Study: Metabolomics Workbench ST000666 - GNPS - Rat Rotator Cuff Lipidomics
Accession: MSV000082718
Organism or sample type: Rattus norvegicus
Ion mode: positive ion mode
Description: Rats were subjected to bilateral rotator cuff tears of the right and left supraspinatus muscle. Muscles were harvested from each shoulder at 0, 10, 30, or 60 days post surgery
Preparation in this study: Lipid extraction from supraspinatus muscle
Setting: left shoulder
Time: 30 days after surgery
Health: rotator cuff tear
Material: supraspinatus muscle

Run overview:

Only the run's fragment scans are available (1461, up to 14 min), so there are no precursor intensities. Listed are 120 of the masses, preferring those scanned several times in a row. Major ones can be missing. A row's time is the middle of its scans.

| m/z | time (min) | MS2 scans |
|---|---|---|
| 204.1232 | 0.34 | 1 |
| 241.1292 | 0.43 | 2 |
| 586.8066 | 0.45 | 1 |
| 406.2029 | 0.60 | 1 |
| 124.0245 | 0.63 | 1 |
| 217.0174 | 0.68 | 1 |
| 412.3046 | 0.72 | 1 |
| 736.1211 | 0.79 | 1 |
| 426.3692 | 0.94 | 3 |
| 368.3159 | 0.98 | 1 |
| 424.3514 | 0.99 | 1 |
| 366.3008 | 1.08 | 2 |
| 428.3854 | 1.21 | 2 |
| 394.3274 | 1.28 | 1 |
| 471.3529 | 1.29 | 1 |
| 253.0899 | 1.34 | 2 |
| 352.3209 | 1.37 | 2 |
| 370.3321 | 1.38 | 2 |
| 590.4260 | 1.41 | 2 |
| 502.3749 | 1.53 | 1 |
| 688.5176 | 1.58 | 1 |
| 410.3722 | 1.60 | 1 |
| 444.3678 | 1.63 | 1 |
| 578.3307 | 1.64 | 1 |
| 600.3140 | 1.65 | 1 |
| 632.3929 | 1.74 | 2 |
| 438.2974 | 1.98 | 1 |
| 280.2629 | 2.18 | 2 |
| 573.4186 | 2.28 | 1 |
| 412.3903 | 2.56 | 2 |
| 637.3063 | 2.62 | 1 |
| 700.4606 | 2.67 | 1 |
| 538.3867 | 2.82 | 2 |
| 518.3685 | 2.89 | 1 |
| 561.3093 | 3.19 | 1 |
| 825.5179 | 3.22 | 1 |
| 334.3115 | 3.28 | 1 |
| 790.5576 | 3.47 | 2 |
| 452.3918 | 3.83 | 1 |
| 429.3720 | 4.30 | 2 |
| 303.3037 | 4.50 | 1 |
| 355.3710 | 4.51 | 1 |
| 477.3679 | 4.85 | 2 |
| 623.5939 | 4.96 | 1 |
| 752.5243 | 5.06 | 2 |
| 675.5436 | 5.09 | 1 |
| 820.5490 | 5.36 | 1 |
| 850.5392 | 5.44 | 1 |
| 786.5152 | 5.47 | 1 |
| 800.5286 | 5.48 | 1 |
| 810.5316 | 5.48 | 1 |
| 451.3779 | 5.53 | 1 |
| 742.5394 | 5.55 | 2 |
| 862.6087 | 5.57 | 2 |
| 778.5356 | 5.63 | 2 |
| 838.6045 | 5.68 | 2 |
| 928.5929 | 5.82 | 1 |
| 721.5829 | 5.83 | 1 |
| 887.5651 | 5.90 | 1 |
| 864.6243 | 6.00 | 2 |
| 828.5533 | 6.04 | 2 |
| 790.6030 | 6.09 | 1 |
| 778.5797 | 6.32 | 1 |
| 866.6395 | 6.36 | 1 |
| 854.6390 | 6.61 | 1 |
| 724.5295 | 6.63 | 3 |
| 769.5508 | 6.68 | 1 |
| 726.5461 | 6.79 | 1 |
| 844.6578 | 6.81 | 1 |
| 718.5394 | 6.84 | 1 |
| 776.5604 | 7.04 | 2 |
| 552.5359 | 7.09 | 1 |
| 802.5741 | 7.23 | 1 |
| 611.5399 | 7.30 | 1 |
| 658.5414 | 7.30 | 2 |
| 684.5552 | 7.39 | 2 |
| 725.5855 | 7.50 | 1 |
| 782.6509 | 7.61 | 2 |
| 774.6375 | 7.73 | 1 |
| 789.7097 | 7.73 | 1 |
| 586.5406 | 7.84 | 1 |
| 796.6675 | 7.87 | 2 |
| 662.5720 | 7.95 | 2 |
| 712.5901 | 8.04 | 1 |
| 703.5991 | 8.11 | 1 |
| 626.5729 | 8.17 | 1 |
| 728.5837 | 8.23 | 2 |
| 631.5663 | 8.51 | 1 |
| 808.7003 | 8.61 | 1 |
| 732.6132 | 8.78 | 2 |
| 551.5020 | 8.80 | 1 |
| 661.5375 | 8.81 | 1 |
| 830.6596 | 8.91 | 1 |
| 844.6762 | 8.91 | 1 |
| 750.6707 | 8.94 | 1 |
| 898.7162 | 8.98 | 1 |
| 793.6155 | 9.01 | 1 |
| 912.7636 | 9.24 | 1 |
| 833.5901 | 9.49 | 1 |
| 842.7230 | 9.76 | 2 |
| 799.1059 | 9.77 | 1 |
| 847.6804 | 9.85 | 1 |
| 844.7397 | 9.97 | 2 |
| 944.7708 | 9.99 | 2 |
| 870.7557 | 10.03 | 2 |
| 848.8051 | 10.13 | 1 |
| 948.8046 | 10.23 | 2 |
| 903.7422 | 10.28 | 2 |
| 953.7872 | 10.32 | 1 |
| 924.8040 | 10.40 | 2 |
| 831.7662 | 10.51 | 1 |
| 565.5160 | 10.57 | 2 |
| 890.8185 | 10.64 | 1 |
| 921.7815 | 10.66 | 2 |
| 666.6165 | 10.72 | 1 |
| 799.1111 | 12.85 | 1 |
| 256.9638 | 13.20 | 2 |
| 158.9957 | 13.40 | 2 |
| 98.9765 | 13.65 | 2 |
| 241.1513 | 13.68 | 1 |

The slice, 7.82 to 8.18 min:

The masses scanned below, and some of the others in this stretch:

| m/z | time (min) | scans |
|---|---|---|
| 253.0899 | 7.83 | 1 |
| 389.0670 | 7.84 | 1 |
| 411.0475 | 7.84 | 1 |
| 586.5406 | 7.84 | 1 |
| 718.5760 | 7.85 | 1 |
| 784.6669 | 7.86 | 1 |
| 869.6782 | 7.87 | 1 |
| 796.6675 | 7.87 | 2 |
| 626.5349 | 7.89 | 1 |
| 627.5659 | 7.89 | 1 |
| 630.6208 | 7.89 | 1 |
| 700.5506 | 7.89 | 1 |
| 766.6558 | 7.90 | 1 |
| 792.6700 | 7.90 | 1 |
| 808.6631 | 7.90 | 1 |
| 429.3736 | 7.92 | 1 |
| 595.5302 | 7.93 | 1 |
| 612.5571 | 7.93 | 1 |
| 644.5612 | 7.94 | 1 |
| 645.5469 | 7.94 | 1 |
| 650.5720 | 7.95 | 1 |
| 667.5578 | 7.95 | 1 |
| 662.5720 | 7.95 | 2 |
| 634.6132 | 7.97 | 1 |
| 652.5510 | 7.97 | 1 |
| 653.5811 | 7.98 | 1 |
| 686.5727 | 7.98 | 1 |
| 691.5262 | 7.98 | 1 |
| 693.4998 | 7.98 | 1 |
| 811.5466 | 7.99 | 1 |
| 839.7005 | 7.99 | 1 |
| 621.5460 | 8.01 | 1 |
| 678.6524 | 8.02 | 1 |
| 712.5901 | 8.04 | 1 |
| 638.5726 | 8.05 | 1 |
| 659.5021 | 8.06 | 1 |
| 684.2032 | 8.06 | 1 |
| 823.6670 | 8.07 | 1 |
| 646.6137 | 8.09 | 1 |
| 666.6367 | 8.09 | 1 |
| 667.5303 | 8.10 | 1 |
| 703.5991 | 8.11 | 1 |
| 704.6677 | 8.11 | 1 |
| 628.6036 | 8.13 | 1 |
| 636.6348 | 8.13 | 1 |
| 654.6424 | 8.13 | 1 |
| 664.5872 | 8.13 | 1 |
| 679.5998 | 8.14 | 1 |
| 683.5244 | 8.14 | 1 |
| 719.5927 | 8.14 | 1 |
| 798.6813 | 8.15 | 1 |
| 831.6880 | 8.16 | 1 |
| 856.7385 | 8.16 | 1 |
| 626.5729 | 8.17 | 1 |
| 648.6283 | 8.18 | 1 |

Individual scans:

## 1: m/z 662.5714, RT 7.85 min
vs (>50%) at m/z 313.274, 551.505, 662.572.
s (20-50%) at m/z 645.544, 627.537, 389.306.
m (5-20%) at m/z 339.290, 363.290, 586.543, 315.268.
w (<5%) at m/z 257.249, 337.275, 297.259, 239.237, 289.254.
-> diacylglycerol; DG 38:4; C41H72O5; [M+NH4]+.
Peak formulas, by exact mass: 662.572 = precursor; 645.544 = C41H73O5+ (NH3 lost); 627.537 = C41H71O4+ (H2O + NH3 lost); 586.543 = C35H72NO5+ (C6H4 lost); 551.505 = C35H67O4+; 389.306 = C25H41O3+; 363.290 = C23H39O3+; 339.290 = C21H39O3+; 315.268 = C22H35O+; 313.274 = C19H37O3+

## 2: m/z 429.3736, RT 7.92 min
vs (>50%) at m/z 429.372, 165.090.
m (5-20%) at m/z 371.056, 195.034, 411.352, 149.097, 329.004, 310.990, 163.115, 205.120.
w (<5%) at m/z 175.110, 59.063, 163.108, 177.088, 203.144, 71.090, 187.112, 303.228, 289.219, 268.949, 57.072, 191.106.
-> The ion is C29H49O2+. This scan alone may not settle the call.

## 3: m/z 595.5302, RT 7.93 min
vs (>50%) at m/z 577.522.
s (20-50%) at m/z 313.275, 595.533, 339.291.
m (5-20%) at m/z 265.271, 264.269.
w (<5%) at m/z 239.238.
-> Best ion formula, uncertain: C37H71O5+.
Peak formulas, by exact mass: 595.533 = precursor; 577.522 = C37H69O4+ (H2O lost); 339.291 = C21H39O3+; 313.275 = C19H37O3+

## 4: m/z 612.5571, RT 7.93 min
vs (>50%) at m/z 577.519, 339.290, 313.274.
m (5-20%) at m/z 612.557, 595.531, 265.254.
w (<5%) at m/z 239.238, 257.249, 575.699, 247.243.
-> DG 16:0_18:1, C37H70O5, [M+NH4]+; diacylglycerol by its class-specific fragments.
Peak formulas, by exact mass: 612.557 = precursor; 595.531 = C37H71O5+ (NH3 lost); 577.519 = C37H69O4+ (H2O + NH3 lost); 339.290 = C21H39O3+; 313.274 = C19H37O3+; 265.254 = C18H33O+; 239.238 = C16H31O+

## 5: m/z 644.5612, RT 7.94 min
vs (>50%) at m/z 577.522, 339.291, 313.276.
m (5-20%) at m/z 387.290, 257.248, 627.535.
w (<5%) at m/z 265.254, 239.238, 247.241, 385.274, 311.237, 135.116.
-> Best ion formula, uncertain: C41H74NO4+. Estimated probability 0.73.
Peak formulas, by exact mass: 627.535 = C41H71O4+ (NH3 lost); 387.290 = C25H39O3+; 339.291 = C21H39O3+; 313.276 = C19H37O3+; 257.248 = C16H33O2+

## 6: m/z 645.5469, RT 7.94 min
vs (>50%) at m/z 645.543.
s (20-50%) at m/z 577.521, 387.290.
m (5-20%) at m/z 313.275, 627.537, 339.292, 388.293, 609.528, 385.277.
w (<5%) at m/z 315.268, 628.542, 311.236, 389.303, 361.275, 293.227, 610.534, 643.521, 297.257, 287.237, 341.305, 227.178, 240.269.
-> Comes out with scan 1, and the two masses fit one molecule, C41H72O5, as [M+NH4]+ there and [M+H]+ here. That would make the ion C41H73O5+.
Peak formulas, by exact mass: 645.543 = precursor; 627.537 = C41H71O4+ (H2O lost); 577.521 = C37H69O4+ (C4H4O lost); 387.290 = C25H39O3+; 361.275 = C23H37O3+; 341.305 = C21H41O3+; 315.268 = C22H35O+; 313.275 = C19H37O3+; 311.236 = C22H31O+; 297.257 = C22H33+; 293.227 = C22H29+; 287.237 = C20H31O+

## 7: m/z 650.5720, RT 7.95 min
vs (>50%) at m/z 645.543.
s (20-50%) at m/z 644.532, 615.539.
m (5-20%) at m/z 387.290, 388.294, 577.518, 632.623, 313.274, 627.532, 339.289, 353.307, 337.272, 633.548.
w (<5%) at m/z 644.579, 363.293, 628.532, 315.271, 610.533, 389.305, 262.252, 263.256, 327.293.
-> The ion is C40H76NO5+. Some main peaks are unassigned, so the spectrum may be mixed.

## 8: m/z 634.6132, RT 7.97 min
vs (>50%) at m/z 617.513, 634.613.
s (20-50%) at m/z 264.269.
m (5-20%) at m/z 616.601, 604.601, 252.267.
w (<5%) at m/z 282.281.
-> Best ion formula, uncertain: C41H80NO3+.

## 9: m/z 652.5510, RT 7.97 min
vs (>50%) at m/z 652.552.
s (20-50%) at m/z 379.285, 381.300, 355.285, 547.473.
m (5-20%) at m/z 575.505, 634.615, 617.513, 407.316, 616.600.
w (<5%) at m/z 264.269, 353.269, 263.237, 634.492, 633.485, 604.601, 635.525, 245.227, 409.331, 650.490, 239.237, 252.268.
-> Best ion formula, uncertain: C39H74NO6+.
Peak formulas, by exact mass: 652.552 = precursor; 635.525 = C39H71O6+ (NH3 lost); 617.513 = C39H69O5+ (H2O + NH3 lost); 575.505 = C37H67O4+ (C2H7NO2 lost); 547.473 = C35H63O4+; 407.316 = C25H43O4+; 381.300 = C23H41O4+; 379.285 = C23H39O4+; 355.285 = C21H39O4+; 353.269 = C21H37O4+; 264.269 = C18H34N+; 263.237 = C18H31O+

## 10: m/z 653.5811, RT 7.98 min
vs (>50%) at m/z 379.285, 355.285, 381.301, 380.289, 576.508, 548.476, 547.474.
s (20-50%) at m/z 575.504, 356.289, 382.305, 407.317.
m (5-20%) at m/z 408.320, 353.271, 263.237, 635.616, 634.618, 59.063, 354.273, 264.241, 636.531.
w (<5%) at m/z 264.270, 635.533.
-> Best ion formula, uncertain: C39H77N2O5+. Another ion of the same compound would help confirm this.

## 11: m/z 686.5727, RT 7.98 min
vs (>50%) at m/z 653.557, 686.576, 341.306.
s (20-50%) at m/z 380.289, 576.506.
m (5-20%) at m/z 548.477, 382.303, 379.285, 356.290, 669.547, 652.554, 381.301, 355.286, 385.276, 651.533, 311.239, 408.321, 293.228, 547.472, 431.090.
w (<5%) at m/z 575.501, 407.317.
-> Lipid: DG 18:0_22:6 (C43H72O5, [M+NH4]+).
Peak formulas, by exact mass: 686.576 = precursor; 669.547 = C43H73O5+ (NH3 lost); 651.533 = C43H71O4+ (H2O + NH3 lost); 575.501 = C37H67O4+; 547.472 = C35H63O4+; 407.317 = C25H43O4+; 385.276 = C25H37O3+; 381.301 = C23H41O4+; 379.285 = C23H39O4+; 355.286 = C21H39O4+; 341.306 = C21H41O3+; 311.239 = C22H31O+; 293.228 = C22H29+

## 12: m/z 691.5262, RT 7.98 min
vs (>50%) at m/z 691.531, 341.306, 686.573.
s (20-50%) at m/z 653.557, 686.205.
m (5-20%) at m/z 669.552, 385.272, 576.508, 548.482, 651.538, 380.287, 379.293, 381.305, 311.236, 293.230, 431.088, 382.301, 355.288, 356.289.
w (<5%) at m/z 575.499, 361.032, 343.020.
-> Elutes with scan 11, and together they fit one molecule, C43H72O5, as [M+NH4]+ there and [M+Na]+ here. The ion is then C43H72NaO5+.

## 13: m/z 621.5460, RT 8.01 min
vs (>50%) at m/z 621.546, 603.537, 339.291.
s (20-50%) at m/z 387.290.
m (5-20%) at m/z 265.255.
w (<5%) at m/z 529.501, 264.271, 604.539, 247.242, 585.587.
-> C39H73O5+; most likely C39H72O5 as [M+H]+. No structure assigned. Estimated probability 0.97. Likely class: Glycerolipids.
Peak formulas, by exact mass: 621.546 = precursor; 603.537 = C39H71O4+ (H2O lost); 339.291 = C21H39O3+

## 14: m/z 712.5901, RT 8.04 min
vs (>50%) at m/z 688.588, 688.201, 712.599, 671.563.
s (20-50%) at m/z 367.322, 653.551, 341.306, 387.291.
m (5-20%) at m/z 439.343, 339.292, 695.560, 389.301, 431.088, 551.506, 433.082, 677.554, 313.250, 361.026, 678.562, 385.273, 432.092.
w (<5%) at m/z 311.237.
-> Level 4: C45H78NO5+.
Peak formulas, by exact mass: 695.560 = C45H75O5+ (NH3 lost); 677.554 = C45H73O4+ (H2O + NH3 lost); 671.563 = C43H75O5+ (C2H3N lost); 653.551 = C43H73O4+ (C2H5NO lost); 439.343 = C26H47O5+; 387.291 = C25H39O3+; 385.273 = C25H37O3+; 367.322 = C23H43O3+; 341.306 = C21H41O3+; 339.292 = C24H37N+•; 311.237 = C22H31O+

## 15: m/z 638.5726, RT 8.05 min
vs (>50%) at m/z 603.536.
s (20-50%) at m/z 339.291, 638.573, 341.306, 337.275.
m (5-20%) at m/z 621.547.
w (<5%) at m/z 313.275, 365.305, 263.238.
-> Appears at about the same time as scan 13, and the two masses fit one molecule, C39H72O5, as [M+H]+ there and [M+NH4]+ here. [M+NH4]+ of DG 36:2, C39H72O5 (rule-based lipid annotation).
Peak formulas, by exact mass: 638.573 = precursor; 621.547 = C39H73O5+ (NH3 lost); 603.536 = C39H71O4+ (H2O + NH3 lost); 341.306 = C21H41O3+; 339.291 = C21H39O3+; 337.275 = C21H37O3+

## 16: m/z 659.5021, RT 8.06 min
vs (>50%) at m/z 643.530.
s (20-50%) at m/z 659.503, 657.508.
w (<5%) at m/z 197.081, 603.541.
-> Comes out with scan 15, and together they fit one molecule, C39H72O5, as [M+NH4]+ there and [M+K]+ here. So this ion is probably C39H72KO5+.

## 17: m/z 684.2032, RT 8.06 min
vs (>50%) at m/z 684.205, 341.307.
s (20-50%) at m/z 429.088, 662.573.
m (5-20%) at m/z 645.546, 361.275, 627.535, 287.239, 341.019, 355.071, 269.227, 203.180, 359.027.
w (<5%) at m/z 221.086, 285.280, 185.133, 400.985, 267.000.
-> Reads as siloxane background ion. This scan alone may not settle the call. Estimated probability 0.93.

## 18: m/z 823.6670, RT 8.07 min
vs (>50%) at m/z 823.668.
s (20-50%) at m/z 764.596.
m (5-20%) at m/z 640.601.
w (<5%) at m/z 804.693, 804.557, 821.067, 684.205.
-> [M+Na]+ of SM 41:1;O2, C46H93N2O6P. Estimated probability 0.92.
Peak formulas, by exact mass: 823.668 = precursor; 764.596 = C43H84NNaO6P+ (C3H9N lost)

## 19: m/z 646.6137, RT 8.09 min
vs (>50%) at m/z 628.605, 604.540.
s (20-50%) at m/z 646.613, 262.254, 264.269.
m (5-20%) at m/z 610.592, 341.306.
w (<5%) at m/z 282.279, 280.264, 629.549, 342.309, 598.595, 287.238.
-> C42H80NO3+; most likely C42H79NO3 as [M+H]+. No structure assigned. Estimated probability 0.94. Likely class: Sphingolipids.
Peak formulas, by exact mass: 646.613 = precursor; 628.605 = C42H78NO2+ (H2O lost); 610.592 = C42H76NO+ (2 H2O lost); 341.306 = C21H41O3+; 264.269 = C18H34N+; 262.254 = C18H32N+

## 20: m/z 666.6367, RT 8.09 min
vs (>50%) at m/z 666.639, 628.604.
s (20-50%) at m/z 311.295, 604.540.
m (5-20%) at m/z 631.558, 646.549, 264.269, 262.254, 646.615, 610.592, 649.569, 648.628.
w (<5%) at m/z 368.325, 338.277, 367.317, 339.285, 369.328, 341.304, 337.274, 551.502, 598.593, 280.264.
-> Best ion formula, uncertain: C42H84NO4+. This scan alone may not settle the call.

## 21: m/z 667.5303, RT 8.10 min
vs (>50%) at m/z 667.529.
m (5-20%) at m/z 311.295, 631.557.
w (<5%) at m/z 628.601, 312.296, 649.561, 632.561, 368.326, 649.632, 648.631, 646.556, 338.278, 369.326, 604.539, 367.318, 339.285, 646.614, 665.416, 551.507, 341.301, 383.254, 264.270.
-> Best ion formula, uncertain: C43H71O5+. This scan alone may not settle the call.

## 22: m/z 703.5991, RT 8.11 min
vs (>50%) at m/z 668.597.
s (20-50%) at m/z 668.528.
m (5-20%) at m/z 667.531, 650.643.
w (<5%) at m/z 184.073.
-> The ion is C43H79N2O5+. Another ion of the same compound would help confirm this. Some main peaks are unassigned, so the spectrum may be mixed.

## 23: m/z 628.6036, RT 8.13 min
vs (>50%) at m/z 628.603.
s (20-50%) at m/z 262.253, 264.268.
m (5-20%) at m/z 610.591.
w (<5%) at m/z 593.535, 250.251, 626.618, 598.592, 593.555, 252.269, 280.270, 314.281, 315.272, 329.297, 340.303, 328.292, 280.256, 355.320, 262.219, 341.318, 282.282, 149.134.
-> Elutes with scan 19, and together they fit one molecule, C42H79NO3, as [M+H]+ there and [M+H-H2O]+ here. That would make the ion C42H78NO2+.
Peak formulas, by exact mass: 628.603 = precursor; 610.591 = C42H76NO+ (H2O lost); 598.592 = C41H76NO+ (CH2O lost); 264.268 = C18H34N+; 262.253 = C18H32N+; 252.269 = C17H34N+

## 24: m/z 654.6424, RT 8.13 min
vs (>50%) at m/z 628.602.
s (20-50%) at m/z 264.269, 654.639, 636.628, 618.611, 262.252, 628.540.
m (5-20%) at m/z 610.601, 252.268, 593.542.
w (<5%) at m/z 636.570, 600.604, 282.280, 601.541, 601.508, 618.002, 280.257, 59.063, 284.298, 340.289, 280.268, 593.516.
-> Best ion formula, uncertain: C41H84NO4+. Some main peaks are unassigned, so the spectrum may be mixed.

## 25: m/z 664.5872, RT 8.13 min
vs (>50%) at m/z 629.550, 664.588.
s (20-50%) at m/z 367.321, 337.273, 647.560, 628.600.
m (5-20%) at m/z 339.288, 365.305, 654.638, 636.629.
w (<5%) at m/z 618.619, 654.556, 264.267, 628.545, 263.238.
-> Level 3: DG 18:2_20:1 | C41H74O5 | [M+NH4]+.
Peak formulas, by exact mass: 664.588 = precursor; 647.560 = C41H75O5+ (NH3 lost); 629.550 = C41H73O4+ (H2O + NH3 lost); 367.321 = C23H43O3+; 365.305 = C23H41O3+; 339.288 = C21H39O3+; 337.273 = C21H37O3+

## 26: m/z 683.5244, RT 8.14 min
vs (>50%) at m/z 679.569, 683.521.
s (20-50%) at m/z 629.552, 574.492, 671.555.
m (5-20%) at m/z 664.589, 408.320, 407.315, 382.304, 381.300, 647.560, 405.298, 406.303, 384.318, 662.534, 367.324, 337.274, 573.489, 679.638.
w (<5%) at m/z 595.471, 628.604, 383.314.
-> Best ion formula, uncertain: C41H72NaO6+. Another ion of the same compound would help confirm this. Some main peaks are unassigned, so the spectrum may be mixed.

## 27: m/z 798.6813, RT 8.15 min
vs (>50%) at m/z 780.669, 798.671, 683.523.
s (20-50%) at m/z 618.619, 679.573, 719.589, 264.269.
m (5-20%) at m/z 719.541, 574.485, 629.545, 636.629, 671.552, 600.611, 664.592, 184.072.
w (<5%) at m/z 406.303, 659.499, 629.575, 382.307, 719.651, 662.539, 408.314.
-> C47H92NO8+; most likely C47H91NO8 as [M+H]+. No structure assigned. Estimated probability 0.79. Likely class: Sphingolipids.
Peak formulas, by exact mass: 780.669 = C47H90NO7+ (H2O lost); 679.573 = C41H77NO6+•; 664.592 = C41H78NO5+; 636.629 = C41H82NO3+; 618.619 = C41H80NO2+; 600.611 = C41H78NO+; 264.269 = C18H34N+

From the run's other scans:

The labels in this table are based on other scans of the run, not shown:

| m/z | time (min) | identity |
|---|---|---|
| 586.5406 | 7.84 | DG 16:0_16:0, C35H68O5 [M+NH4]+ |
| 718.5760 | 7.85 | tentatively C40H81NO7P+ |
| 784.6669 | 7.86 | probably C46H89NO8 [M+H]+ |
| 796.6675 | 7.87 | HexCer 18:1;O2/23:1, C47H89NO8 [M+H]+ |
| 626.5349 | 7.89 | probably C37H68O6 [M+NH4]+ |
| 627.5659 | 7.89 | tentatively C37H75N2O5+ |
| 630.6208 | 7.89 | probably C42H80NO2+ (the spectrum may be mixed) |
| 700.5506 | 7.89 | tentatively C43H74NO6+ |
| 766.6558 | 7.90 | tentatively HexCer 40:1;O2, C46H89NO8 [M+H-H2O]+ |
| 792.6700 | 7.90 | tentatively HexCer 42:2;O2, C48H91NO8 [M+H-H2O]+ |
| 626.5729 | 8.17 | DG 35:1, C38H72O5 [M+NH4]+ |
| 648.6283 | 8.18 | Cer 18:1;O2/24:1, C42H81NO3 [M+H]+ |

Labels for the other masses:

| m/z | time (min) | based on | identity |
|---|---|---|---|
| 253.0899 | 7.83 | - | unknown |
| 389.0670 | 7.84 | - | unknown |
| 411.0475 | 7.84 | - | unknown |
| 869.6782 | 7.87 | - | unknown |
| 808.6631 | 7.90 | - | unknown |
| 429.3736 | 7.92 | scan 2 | probably C29H49O2+ |
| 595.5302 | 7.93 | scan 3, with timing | probably [M+H]+ of the molecule that gives 612.5571 (DG 16:0_18:1) |
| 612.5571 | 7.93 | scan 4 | DG 16:0_18:1, C37H70O5 [M+NH4]+ |
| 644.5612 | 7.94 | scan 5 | tentatively C41H74NO4+ |
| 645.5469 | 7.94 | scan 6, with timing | probably [M+H]+ of the molecule that gives 662.5720 (DG 38:4) |
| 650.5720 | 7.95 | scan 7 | probably C40H76NO5+ (the spectrum may be mixed) |
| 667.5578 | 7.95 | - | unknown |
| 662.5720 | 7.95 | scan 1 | DG 38:4, C41H72O5 [M+NH4]+ |
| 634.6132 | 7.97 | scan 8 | tentatively C41H80NO3+ |
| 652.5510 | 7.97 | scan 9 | tentatively C39H74NO6+ |
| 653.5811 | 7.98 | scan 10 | tentatively C39H77N2O5+ |
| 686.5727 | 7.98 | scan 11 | DG 18:0_22:6, C43H72O5 [M+NH4]+ |
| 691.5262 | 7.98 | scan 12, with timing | probably [M+Na]+ of the molecule that gives 686.5727 (DG 18:0_22:6) |
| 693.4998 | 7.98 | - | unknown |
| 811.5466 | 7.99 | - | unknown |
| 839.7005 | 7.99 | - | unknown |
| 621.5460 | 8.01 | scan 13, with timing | probably [M+H]+ of the molecule that gives 638.5726 (DG 36:2) |
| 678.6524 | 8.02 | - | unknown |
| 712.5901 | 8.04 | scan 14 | C45H78NO5+ |
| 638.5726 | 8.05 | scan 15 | DG 36:2, C39H72O5 [M+NH4]+ |
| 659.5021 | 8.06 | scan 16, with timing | probably [M+K]+ of the molecule that gives 638.5726 (DG 36:2) |
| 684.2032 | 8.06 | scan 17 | probably a siloxane background ion |
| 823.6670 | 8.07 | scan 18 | SM 41:1;O2, C46H93N2O6P [M+Na]+ |
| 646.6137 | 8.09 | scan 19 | probably C42H79NO3 [M+H]+ |
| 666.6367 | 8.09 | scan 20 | tentatively C42H84NO4+ |
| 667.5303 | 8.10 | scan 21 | tentatively C43H71O5+ |
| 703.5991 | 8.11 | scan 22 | probably C43H79N2O5+ (the spectrum may be mixed) |
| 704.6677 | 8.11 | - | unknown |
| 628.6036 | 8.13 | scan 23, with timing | probably [M+H-H2O]+ of the molecule that gives 646.6137 (C42H79NO3) |
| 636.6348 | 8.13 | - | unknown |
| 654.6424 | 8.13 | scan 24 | tentatively C41H84NO4+ (the spectrum may be mixed) |
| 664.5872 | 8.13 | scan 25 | DG 18:2_20:1, C41H74O5 [M+NH4]+ |
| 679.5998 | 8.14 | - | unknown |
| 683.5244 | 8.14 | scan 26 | tentatively C41H72NaO6+ (the spectrum may be mixed) |
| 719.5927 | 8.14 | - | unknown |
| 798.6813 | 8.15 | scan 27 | probably C47H91NO8 [M+H]+ |
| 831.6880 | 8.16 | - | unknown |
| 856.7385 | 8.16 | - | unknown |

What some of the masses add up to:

- At 7.93 min, 2 masses probably come from one molecule, DG 16:0_18:1 (C37H70O5): 612.5571 [M+NH4]+ and 595.5302 [M+H]+.
- At 7.95 min, 2 masses probably come from one molecule, DG 38:4 (C41H72O5): 662.5720 [M+NH4]+ and 645.5469 [M+H]+.
- At 7.98 min, 2 masses probably come from one molecule, DG 18:0_22:6 (C43H72O5): 686.5727 [M+NH4]+ and 691.5262 [M+Na]+.
- At 8.05 min, 3 masses probably come from one molecule, DG 36:2 (C39H72O5): 638.5726 [M+NH4]+, 621.5460 [M+H]+ and 659.5021 [M+K]+.
- At 8.09 min, 2 masses probably come from one molecule, C42H79NO3: 646.6137 [M+H]+ and 628.6036 [M+H-H2O]+.